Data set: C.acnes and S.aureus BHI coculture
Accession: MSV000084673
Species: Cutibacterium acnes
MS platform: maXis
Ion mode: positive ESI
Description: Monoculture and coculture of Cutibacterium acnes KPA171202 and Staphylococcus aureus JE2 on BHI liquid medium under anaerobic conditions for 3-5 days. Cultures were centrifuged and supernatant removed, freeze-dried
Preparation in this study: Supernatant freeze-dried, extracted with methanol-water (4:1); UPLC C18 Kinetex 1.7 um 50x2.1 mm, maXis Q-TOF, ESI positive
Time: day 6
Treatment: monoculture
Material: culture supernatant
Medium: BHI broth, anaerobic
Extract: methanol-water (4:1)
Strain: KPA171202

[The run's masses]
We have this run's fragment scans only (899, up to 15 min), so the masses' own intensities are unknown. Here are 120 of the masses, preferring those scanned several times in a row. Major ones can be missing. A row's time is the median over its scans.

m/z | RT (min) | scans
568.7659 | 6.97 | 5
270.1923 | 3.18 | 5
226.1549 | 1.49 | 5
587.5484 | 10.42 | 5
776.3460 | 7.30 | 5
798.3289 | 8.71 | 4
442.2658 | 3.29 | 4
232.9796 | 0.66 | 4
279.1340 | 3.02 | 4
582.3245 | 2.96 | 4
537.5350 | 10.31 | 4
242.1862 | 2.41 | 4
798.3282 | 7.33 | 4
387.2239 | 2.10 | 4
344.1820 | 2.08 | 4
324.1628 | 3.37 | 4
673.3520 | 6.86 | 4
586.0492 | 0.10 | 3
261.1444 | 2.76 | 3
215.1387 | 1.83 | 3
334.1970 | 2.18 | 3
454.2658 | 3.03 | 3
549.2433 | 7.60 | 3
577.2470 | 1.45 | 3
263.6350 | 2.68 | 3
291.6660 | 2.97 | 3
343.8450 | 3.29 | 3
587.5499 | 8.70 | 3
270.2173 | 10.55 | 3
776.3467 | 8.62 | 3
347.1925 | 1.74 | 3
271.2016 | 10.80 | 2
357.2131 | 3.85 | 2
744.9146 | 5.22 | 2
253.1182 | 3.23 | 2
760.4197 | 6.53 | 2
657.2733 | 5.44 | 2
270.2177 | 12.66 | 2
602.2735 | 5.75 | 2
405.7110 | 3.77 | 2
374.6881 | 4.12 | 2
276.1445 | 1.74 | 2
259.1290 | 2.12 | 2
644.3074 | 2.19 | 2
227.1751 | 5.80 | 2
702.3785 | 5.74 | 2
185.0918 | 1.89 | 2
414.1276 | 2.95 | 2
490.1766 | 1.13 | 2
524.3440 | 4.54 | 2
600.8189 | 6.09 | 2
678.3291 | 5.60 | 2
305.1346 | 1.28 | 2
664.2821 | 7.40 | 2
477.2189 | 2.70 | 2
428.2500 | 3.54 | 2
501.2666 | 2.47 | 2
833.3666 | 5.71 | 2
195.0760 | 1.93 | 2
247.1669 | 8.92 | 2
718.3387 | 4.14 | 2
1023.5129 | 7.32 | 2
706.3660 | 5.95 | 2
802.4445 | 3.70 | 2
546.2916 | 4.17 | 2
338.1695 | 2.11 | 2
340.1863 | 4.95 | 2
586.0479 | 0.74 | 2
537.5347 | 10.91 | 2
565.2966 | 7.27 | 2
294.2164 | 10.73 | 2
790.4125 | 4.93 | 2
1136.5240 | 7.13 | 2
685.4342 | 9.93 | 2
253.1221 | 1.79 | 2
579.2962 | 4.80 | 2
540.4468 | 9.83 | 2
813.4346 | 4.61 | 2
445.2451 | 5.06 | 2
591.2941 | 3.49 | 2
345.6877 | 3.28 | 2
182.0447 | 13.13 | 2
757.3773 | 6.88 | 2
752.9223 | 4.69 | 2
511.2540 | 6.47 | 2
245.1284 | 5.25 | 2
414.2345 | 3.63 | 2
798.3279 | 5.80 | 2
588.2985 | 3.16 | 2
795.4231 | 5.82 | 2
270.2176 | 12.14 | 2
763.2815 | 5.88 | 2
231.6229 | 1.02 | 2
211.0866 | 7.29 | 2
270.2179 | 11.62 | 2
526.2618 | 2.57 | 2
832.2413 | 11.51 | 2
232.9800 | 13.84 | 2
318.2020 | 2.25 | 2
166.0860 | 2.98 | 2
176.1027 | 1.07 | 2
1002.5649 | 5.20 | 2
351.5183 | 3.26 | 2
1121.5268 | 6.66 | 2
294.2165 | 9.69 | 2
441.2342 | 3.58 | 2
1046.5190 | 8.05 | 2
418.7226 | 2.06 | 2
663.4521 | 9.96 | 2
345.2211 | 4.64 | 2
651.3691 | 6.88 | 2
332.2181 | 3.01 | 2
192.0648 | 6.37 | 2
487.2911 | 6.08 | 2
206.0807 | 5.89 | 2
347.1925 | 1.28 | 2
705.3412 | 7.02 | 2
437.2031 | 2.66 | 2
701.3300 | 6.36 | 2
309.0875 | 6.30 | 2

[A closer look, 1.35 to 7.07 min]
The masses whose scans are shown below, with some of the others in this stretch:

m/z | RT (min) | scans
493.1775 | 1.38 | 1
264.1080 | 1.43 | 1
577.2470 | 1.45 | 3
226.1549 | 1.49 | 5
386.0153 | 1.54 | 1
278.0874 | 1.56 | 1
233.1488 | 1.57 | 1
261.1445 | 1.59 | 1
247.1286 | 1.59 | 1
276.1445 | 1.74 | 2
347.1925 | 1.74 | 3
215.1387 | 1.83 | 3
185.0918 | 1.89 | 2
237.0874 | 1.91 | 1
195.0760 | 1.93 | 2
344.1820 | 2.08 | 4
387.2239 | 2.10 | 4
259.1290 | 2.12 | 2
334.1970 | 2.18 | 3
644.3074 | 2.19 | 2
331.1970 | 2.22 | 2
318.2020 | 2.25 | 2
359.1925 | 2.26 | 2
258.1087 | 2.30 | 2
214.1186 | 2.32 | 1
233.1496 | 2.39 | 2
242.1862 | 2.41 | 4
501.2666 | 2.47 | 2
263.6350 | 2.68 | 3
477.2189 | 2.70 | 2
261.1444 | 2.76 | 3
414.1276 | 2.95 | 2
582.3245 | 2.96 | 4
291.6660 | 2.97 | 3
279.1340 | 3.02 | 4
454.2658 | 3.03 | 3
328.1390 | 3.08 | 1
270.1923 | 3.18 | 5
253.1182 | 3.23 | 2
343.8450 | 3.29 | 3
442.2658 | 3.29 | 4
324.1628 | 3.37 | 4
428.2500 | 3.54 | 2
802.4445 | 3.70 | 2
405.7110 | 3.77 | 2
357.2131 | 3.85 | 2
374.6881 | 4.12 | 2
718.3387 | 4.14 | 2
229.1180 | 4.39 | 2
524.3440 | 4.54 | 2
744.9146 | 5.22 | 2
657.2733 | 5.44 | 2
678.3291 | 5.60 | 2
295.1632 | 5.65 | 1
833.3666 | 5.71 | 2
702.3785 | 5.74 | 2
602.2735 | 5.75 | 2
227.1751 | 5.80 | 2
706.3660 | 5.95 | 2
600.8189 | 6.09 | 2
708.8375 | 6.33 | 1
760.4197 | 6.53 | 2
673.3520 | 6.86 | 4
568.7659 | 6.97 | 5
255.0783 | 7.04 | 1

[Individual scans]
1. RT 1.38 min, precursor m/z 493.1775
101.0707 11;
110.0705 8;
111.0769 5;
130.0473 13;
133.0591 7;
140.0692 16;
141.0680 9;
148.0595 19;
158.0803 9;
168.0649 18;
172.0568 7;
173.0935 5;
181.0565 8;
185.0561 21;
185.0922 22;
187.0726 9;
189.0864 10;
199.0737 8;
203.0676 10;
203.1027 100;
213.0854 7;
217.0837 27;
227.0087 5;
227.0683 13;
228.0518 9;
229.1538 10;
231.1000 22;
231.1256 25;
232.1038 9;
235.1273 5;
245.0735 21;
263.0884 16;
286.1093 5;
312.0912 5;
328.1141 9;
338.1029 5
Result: C18H29N4O12+; most likely C18H28N4O12 as [M+H]+. No structure assigned. A better scan would help confirm this. (p = 0.84).
Ranked candidates for C18H28N4O12 [M+H]+: CC(O)C(N)C(=O)NC(CCC(=O)O)C(=O)NC(CC(=O)O)C(=O)NC(CCC(=O)O)C(=O)O (in silico) 10%; not listed 90%
Assigned peaks: 101.0707 C4H9N2O+; 110.0705 C5H8N3+; 140.0692 C7H10NO2+; 148.0595 C5H10NO4+; 158.0803 C7H12NO3+; 168.0649 C8H10NO3+; 185.0922 C8H13N2O3+; 189.0864 C7H13N2O4+; 199.0737 C13H11O2+; 203.0676 C10H9N3O2+•; 203.1027 C8H15N2O4+; 213.0854 C9H13N2O4+; 217.0837 C11H11N3O2+•; 229.1538 C11H21N2O3+; 231.1000 C14H15O3+; 235.1273 C9H19N2O5+; 263.0884 C12H13N3O4+•; 312.0912 C10H18NO10+; 338.1029 C7H20N3O12+

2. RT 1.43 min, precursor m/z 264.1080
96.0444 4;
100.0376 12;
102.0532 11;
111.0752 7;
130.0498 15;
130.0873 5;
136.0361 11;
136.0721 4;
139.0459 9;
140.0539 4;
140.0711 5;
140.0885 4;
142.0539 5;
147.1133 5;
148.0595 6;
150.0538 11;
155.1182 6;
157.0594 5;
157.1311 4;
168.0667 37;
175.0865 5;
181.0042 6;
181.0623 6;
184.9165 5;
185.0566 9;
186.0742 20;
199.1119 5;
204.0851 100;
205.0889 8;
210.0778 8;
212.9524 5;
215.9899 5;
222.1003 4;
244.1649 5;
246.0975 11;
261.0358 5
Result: C10H18NO7+; most likely C10H17NO7 as [M+H]+. No structure assigned. A better scan would help confirm this. (p = 0.72).
Assigned peaks: 96.0444 C5H6NO+; 130.0498 C5H8NO3+; 140.0539 C3H10NO5+; 148.0595 C5H10NO4+; 150.0538 C8H8NO2+; 204.0851 C8H14NO5+ (C2H4O2 lost)

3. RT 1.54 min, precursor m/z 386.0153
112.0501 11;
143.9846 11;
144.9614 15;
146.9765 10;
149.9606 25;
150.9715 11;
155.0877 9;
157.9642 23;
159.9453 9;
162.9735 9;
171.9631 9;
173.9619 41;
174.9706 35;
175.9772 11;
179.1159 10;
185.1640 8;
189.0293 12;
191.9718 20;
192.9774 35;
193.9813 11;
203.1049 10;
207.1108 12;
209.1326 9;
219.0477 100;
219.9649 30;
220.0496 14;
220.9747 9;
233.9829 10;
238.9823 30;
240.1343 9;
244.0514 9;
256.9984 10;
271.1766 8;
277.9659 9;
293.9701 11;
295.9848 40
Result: Likely inorganic or metal-containing ion. (p = 0.65)

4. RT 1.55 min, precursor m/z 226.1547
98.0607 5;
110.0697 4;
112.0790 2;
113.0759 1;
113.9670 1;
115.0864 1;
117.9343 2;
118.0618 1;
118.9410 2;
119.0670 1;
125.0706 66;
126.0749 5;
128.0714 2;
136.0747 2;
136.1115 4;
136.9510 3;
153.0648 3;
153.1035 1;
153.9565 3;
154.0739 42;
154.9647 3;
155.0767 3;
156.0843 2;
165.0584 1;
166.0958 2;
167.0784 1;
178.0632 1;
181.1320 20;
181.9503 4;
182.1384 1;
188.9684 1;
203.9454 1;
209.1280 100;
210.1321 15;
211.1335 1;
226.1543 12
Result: Tentative composition C11H20N3O2+. A better scan would help confirm this. (p = 0.82).
Assigned peaks: 125.0706 C6H9N2O+; 136.1115 C9H14N+ (C2H6N2O2 lost); 154.0739 C7H10N2O2+•; 181.1320 C10H17N2O+ (CH3NO lost); 209.1280 C11H17N2O2+ (NH3 lost); 226.1543 C11H20N3O2+ precursor

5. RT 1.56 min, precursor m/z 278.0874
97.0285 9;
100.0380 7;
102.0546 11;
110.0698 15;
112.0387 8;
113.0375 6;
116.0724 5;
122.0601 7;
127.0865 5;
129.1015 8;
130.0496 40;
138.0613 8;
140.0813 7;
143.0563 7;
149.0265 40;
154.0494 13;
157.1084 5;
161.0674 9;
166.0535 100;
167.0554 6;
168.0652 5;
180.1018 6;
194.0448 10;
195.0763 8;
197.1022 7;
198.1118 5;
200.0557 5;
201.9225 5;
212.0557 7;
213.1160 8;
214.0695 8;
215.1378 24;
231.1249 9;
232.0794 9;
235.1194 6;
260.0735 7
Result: Tentative composition C10H16NO8+. This ion alone may not settle the call. Much of the strong signal is not assigned to this ion.

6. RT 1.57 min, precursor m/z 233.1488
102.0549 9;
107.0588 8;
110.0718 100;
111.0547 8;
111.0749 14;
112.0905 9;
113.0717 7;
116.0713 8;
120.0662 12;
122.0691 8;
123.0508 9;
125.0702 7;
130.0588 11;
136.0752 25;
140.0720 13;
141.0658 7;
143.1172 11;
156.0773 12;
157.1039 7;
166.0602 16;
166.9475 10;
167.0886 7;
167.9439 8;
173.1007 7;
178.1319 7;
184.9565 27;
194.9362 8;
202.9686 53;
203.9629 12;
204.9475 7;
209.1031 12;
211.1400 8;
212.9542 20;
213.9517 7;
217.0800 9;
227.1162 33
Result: Low-mass fragments fit 143.1172 C7H15N2O+, 102.0549 C4H8NO2+.

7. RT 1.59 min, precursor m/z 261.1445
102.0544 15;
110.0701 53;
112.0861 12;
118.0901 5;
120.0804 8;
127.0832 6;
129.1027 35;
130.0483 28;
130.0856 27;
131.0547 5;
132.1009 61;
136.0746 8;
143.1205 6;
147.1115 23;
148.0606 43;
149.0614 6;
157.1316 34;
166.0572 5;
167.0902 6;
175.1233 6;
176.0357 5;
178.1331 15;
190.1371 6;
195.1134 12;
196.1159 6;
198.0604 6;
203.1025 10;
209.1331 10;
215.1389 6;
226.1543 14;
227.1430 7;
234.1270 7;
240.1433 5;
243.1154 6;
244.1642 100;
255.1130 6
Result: The ion is C11H21N2O5+. A better scan would help confirm this.

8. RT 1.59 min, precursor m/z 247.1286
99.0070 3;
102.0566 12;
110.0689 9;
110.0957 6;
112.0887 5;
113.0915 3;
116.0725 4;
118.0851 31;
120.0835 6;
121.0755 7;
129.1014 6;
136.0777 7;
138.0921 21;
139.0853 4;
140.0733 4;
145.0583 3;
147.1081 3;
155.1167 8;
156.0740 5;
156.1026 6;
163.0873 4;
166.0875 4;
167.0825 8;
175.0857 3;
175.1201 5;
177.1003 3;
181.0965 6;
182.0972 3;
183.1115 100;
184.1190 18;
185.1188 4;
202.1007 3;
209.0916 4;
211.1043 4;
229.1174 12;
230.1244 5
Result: Tentatively H-glu-val-oh, CC(C)C(NC(=O)C(N)CCC(=O)O)C(=O)O or a related isomer (C10H18N2O5, [M+H]+). (p = 0.59). Likely class: Carboxylic acids and derivatives.
Assigned peaks: 110.0957 C7H12N+; 118.0851 C5H12NO2+; 121.0755 C7H9N2+; 129.1014 C6H13N2O+; 139.0853 C7H11N2O+; 155.1167 C8H15N2O+ (C2H4O4 lost); 181.0965 C9H13N2O2+; 183.1115 C9H15N2O2+ (CH2O2 + H2O lost); 229.1174 C10H17N2O4+ (H2O lost)

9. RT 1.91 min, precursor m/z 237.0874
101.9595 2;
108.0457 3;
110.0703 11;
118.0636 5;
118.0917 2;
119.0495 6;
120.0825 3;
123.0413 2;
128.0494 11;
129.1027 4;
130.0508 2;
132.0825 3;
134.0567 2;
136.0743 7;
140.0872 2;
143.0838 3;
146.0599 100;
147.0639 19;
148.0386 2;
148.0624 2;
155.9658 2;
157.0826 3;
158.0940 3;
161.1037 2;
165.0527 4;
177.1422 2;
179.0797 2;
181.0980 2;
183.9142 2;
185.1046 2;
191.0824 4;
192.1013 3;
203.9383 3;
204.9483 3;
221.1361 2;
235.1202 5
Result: Tentative composition C11H13N2O4+. A better scan would help confirm this. (p = 0.84).
Ranked candidates for C11H12N2O4 [M+H]+: Formylkynurenine, NC(CC(=O)c1ccccc1NC=O)C(=O)O 15%; 3-(3-hydroxy-2-oxo-2,3-dihydro-1H-indol-3-yl)-alanine, NC(CC1(O)C(=O)Nc2ccccc21)C(=O)O 3%; not listed 82%
Assigned peaks: 118.0636 C8H8N+; 119.0495 C8H7O+; 128.0494 C9H6N+; 136.0743 C8H10NO+; 146.0599 C9H8NO+ (C2H5NO3 lost)

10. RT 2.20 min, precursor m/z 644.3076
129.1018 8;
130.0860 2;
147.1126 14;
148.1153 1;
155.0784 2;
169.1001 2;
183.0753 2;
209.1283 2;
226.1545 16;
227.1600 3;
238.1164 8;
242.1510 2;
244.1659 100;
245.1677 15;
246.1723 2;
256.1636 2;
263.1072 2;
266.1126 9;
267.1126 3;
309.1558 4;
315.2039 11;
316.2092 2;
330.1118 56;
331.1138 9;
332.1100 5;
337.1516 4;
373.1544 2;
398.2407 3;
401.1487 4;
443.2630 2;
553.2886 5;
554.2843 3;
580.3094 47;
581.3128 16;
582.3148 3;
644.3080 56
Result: Tentative composition C27H46N7O9S+. (p = 0.68).
Assigned peaks: 129.1018 C6H13N2O+; 147.1126 C6H15N2O2+; 226.1545 C11H20N3O2+; 644.3080 C27H46N7O9S+ precursor

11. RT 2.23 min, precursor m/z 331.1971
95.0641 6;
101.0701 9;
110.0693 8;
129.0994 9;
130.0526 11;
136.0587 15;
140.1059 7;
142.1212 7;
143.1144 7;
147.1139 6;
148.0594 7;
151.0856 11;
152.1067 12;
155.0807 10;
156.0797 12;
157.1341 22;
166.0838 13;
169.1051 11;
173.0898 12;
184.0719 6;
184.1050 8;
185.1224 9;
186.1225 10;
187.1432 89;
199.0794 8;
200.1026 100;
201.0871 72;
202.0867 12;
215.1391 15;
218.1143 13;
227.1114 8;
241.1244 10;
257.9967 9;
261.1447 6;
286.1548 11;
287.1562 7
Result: C14H27N4O5+; most likely C14H26N4O5 as [M+H]+. No structure assigned. (p = 0.83).
Assigned peaks: 101.0701 C4H9N2O+; 130.0526 C8H6N2+•; 140.1059 C8H14NO+; 142.1212 C8H16NO+; 148.0594 C5H10NO4+; 151.0856 C8H11N2O+; 152.1067 C9H14NO+; 155.0807 C7H11N2O2+; 156.0797 C11H10N+; 186.1225 C8H16N3O2+; 187.1432 C9H19N2O2+; 200.1026 C8H14N3O3+

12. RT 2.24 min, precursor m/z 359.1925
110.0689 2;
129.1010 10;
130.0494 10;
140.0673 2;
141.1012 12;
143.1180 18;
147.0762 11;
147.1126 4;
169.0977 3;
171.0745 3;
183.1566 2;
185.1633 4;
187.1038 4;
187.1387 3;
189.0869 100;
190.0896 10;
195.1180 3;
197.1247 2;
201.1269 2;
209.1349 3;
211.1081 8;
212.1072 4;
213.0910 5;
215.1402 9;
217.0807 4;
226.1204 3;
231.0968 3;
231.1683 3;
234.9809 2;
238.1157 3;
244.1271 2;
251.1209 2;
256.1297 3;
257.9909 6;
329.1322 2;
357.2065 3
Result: Low-mass fragments fit 147.0762 C5H11N2O3+, 130.0494 C5H8NO3+.

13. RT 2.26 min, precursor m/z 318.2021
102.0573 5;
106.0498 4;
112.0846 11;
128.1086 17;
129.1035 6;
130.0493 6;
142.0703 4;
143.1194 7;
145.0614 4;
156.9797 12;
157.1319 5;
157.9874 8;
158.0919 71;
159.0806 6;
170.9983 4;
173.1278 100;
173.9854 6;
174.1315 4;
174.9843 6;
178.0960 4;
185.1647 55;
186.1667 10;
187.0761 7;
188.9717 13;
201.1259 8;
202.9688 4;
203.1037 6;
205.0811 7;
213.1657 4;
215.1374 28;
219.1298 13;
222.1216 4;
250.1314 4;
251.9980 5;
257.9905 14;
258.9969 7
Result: C14H28N3O5+; most likely C14H27N3O5 as [M+H]+. No structure assigned. A better scan would help confirm this. (p = 0.77).
Ranked candidates for C14H27N3O5 [M+H]+: Ser-Leu-Val, CC(C)CC(NC(=O)C(N)CO)C(=O)NC(C(=O)O)C(C)C 27%; Val-Leu-Ser, CC(C)CC(NC(=O)C(N)C(C)C)C(=O)NC(CO)C(=O)O 7%; Ser-Ile-Val, CCC(C)C(NC(=O)C(N)CO)C(=O)NC(C(=O)O)C(C)C 3%; not listed 63%
Assigned peaks: 106.0498 C3H8NO3+; 130.0493 C5H8NO3+; 157.1319 C8H17N2O+; 158.0919 C6H12N3O2+; 159.0806 C11H11O+; 173.1278 C8H17N2O2+; 185.1647 C10H21N2O+; 205.0811 C7H13N2O5+; 215.1374 C10H19N2O3+

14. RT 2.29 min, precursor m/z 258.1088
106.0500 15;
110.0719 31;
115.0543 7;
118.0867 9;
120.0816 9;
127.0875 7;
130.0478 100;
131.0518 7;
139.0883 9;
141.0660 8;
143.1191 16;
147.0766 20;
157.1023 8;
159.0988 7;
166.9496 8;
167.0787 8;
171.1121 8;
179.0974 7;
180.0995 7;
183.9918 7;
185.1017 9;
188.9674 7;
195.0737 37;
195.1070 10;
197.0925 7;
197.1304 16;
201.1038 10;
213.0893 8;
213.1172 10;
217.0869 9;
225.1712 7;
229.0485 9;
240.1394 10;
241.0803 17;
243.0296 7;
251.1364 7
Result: The ion is C10H16N3O5+. A better scan would help confirm this. Much of the strong signal is not assigned to this ion.

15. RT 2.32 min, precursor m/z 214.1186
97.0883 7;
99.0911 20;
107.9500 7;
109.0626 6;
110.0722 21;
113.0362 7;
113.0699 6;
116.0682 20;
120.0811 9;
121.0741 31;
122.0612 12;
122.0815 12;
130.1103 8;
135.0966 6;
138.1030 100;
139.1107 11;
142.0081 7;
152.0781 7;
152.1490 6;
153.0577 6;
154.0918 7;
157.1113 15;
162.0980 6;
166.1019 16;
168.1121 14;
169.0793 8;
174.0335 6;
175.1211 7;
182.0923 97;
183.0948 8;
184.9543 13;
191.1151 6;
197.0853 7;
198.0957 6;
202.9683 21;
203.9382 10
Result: The ion is C9H16N3O3+.

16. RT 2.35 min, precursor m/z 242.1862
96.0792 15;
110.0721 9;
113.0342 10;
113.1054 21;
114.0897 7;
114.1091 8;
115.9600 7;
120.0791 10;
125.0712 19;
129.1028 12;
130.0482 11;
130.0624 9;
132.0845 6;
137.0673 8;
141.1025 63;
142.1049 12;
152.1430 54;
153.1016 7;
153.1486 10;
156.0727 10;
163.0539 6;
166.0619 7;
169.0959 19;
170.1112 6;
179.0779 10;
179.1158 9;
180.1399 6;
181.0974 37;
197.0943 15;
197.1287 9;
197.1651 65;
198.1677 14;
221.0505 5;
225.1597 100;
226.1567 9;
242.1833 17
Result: Mass differences fit NH3 to 225.1597, CH3NO to 197.1651. Low-mass fragments fit 153.1016 C8H13N2O+, 152.1430 C10H18N+, 113.0342 C4H5N2O2+.

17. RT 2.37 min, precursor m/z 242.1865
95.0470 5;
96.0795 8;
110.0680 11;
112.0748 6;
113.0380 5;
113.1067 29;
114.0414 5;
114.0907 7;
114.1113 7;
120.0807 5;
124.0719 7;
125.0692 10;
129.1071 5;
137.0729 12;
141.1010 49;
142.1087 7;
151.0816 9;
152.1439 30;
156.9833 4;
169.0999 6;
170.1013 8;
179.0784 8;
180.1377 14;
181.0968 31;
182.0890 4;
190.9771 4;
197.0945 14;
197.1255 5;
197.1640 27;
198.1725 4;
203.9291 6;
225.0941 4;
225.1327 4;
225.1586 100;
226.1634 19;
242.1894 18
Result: Mass differences fit NH3 to 225.1586, CH3NO to 197.1640. Tentative formulas, best first: C12H24N3O2+, score 0.84. The first would be C12H23N3O2 as [M+H]+. If C12H24N3O2+: assigned product ions: 225.1586 C12H21N2O2+, 197.1640 C11H21N2O+, 180.1377 C11H18NO+, 141.1010 C7H13N2O+, 120.0807 C8H10N+, 114.0907 C6H12NO+, 113.1067 C6H13N2+, 113.0380 C9H5+, 112.0748 C6H10NO+, 96.0795 C6H10N+.

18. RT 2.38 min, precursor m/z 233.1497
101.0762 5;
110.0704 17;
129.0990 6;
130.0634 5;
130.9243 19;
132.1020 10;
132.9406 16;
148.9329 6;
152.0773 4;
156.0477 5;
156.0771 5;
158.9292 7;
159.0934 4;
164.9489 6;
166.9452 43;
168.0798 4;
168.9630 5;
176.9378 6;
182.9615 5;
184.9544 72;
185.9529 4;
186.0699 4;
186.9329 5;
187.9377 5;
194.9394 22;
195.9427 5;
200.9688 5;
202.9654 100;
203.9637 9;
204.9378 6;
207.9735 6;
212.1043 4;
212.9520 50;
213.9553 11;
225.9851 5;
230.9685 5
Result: Likely inorganic or metal-containing ion. (p = 0.80)

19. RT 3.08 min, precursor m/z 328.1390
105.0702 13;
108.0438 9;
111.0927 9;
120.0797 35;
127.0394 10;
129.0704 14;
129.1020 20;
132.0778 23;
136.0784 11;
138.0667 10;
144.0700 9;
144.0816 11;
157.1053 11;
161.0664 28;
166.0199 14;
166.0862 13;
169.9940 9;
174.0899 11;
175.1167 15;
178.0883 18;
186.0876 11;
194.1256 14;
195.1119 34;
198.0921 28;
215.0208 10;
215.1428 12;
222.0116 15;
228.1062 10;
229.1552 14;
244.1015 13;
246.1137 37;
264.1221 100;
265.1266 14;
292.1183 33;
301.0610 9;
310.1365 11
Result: Tentative composition C15H22NO7+.

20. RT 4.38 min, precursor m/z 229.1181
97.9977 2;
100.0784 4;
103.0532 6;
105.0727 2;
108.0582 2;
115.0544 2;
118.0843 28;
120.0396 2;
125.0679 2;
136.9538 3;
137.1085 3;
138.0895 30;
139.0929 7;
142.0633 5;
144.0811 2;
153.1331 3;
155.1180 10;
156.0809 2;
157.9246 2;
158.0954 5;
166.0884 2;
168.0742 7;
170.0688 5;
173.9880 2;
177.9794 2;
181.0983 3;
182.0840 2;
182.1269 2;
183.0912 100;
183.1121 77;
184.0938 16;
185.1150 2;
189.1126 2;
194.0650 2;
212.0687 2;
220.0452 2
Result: The ion is C10H17N2O4+. A better scan would help confirm this. Much of the strong signal is not assigned to this ion.

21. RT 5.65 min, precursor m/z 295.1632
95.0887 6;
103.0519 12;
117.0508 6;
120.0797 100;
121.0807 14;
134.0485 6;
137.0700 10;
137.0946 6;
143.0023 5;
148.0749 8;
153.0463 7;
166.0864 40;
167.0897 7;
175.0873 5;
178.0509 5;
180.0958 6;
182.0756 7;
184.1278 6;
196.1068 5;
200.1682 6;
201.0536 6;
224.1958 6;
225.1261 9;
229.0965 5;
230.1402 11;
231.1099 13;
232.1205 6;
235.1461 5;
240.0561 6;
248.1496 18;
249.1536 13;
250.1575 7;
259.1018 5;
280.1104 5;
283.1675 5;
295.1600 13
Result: Tentative composition C13H24N2NaO4+. This ion alone may not settle the call. (p = 0.63).
Assigned peaks: 120.0797 C8H10N+; 137.0700 C7H9N2O+; 137.0946 C9H13O+; 148.0749 C9H10NO+; 166.0864 C9H12NO2+; 295.1600 C13H24N2NaO4+ precursor

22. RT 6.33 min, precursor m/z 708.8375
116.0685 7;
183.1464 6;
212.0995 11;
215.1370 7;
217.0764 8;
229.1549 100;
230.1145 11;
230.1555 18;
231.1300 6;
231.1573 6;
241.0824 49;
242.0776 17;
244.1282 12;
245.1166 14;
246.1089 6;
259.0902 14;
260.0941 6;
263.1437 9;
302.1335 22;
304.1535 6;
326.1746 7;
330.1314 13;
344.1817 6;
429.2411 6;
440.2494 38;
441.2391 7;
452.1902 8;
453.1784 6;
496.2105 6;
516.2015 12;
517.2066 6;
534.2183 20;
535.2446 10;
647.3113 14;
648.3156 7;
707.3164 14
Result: Unassigned.

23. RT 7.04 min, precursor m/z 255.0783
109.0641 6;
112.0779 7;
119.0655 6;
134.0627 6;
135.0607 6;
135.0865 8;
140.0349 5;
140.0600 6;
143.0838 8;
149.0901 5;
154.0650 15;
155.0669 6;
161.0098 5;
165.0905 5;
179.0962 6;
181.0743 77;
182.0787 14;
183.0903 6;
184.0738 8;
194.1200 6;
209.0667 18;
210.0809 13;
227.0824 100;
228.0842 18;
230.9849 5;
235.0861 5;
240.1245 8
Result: Mass differences fit CO to 227.0824. Low-mass fragments fit 154.0650 C11H8N+, 109.0641 C7H9O+.

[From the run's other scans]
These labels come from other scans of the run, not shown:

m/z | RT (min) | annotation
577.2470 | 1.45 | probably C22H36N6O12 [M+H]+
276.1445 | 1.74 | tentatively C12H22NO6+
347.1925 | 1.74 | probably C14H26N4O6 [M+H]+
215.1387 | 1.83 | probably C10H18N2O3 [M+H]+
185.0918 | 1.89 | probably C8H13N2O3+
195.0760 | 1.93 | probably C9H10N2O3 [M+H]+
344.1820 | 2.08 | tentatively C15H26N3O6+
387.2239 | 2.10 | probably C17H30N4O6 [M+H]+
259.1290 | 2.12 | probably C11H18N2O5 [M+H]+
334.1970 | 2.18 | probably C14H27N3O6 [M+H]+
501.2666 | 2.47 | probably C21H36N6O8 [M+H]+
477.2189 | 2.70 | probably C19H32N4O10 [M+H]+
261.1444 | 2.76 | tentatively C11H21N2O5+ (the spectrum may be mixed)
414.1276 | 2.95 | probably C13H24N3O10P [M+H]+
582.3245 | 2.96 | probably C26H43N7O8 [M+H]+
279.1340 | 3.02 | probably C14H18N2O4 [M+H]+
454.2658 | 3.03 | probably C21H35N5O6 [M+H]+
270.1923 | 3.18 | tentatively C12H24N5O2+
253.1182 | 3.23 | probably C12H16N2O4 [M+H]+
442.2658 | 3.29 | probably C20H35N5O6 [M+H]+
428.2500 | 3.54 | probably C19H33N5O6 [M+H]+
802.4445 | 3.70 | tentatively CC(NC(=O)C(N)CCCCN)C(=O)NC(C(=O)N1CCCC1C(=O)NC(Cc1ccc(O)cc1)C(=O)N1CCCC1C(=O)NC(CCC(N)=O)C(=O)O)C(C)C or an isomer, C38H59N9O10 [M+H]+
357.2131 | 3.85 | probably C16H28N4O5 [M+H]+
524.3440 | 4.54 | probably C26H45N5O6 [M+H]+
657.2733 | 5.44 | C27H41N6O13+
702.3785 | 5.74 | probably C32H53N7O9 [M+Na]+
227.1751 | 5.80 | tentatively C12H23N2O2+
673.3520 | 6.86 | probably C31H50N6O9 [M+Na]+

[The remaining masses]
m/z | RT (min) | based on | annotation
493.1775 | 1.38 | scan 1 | probably C18H28N4O12 [M+H]+
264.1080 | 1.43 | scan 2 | probably C10H17NO7 [M+H]+
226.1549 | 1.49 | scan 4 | tentatively C11H20N3O2+
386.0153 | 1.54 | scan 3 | probably an inorganic or metal-containing ion
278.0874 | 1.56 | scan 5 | tentatively C10H16NO8+ (the spectrum may be mixed)
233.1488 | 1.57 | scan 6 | unassigned
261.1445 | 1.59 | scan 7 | probably C11H21N2O5+
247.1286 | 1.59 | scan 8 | tentatively H-glu-val-oh or an isomer, C10H18N2O5 [M+H]+
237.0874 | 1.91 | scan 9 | tentatively C11H13N2O4+
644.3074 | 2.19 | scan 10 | tentatively C27H46N7O9S+
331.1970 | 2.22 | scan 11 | probably C14H26N4O5 [M+H]+
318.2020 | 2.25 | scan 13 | probably C14H27N3O5 [M+H]+
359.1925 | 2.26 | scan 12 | unassigned
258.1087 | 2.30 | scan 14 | probably C10H16N3O5+ (the spectrum may be mixed)
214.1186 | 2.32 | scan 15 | probably C9H16N3O3+
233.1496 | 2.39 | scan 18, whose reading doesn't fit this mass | unassigned
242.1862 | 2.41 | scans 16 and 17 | unassigned
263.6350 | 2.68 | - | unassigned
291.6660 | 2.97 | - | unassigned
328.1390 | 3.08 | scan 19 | tentatively C15H22NO7+
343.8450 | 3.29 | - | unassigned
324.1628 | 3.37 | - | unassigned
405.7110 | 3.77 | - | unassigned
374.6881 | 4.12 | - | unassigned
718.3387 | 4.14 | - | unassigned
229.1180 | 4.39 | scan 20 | probably C10H17N2O4+ (the spectrum may be mixed)
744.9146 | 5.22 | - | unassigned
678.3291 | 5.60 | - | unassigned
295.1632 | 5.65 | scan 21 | tentatively C13H24N2NaO4+
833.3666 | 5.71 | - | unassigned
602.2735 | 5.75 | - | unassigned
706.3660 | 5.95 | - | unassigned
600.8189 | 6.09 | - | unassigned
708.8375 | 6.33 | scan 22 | unassigned
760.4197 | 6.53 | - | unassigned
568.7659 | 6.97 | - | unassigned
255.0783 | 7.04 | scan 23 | unassigned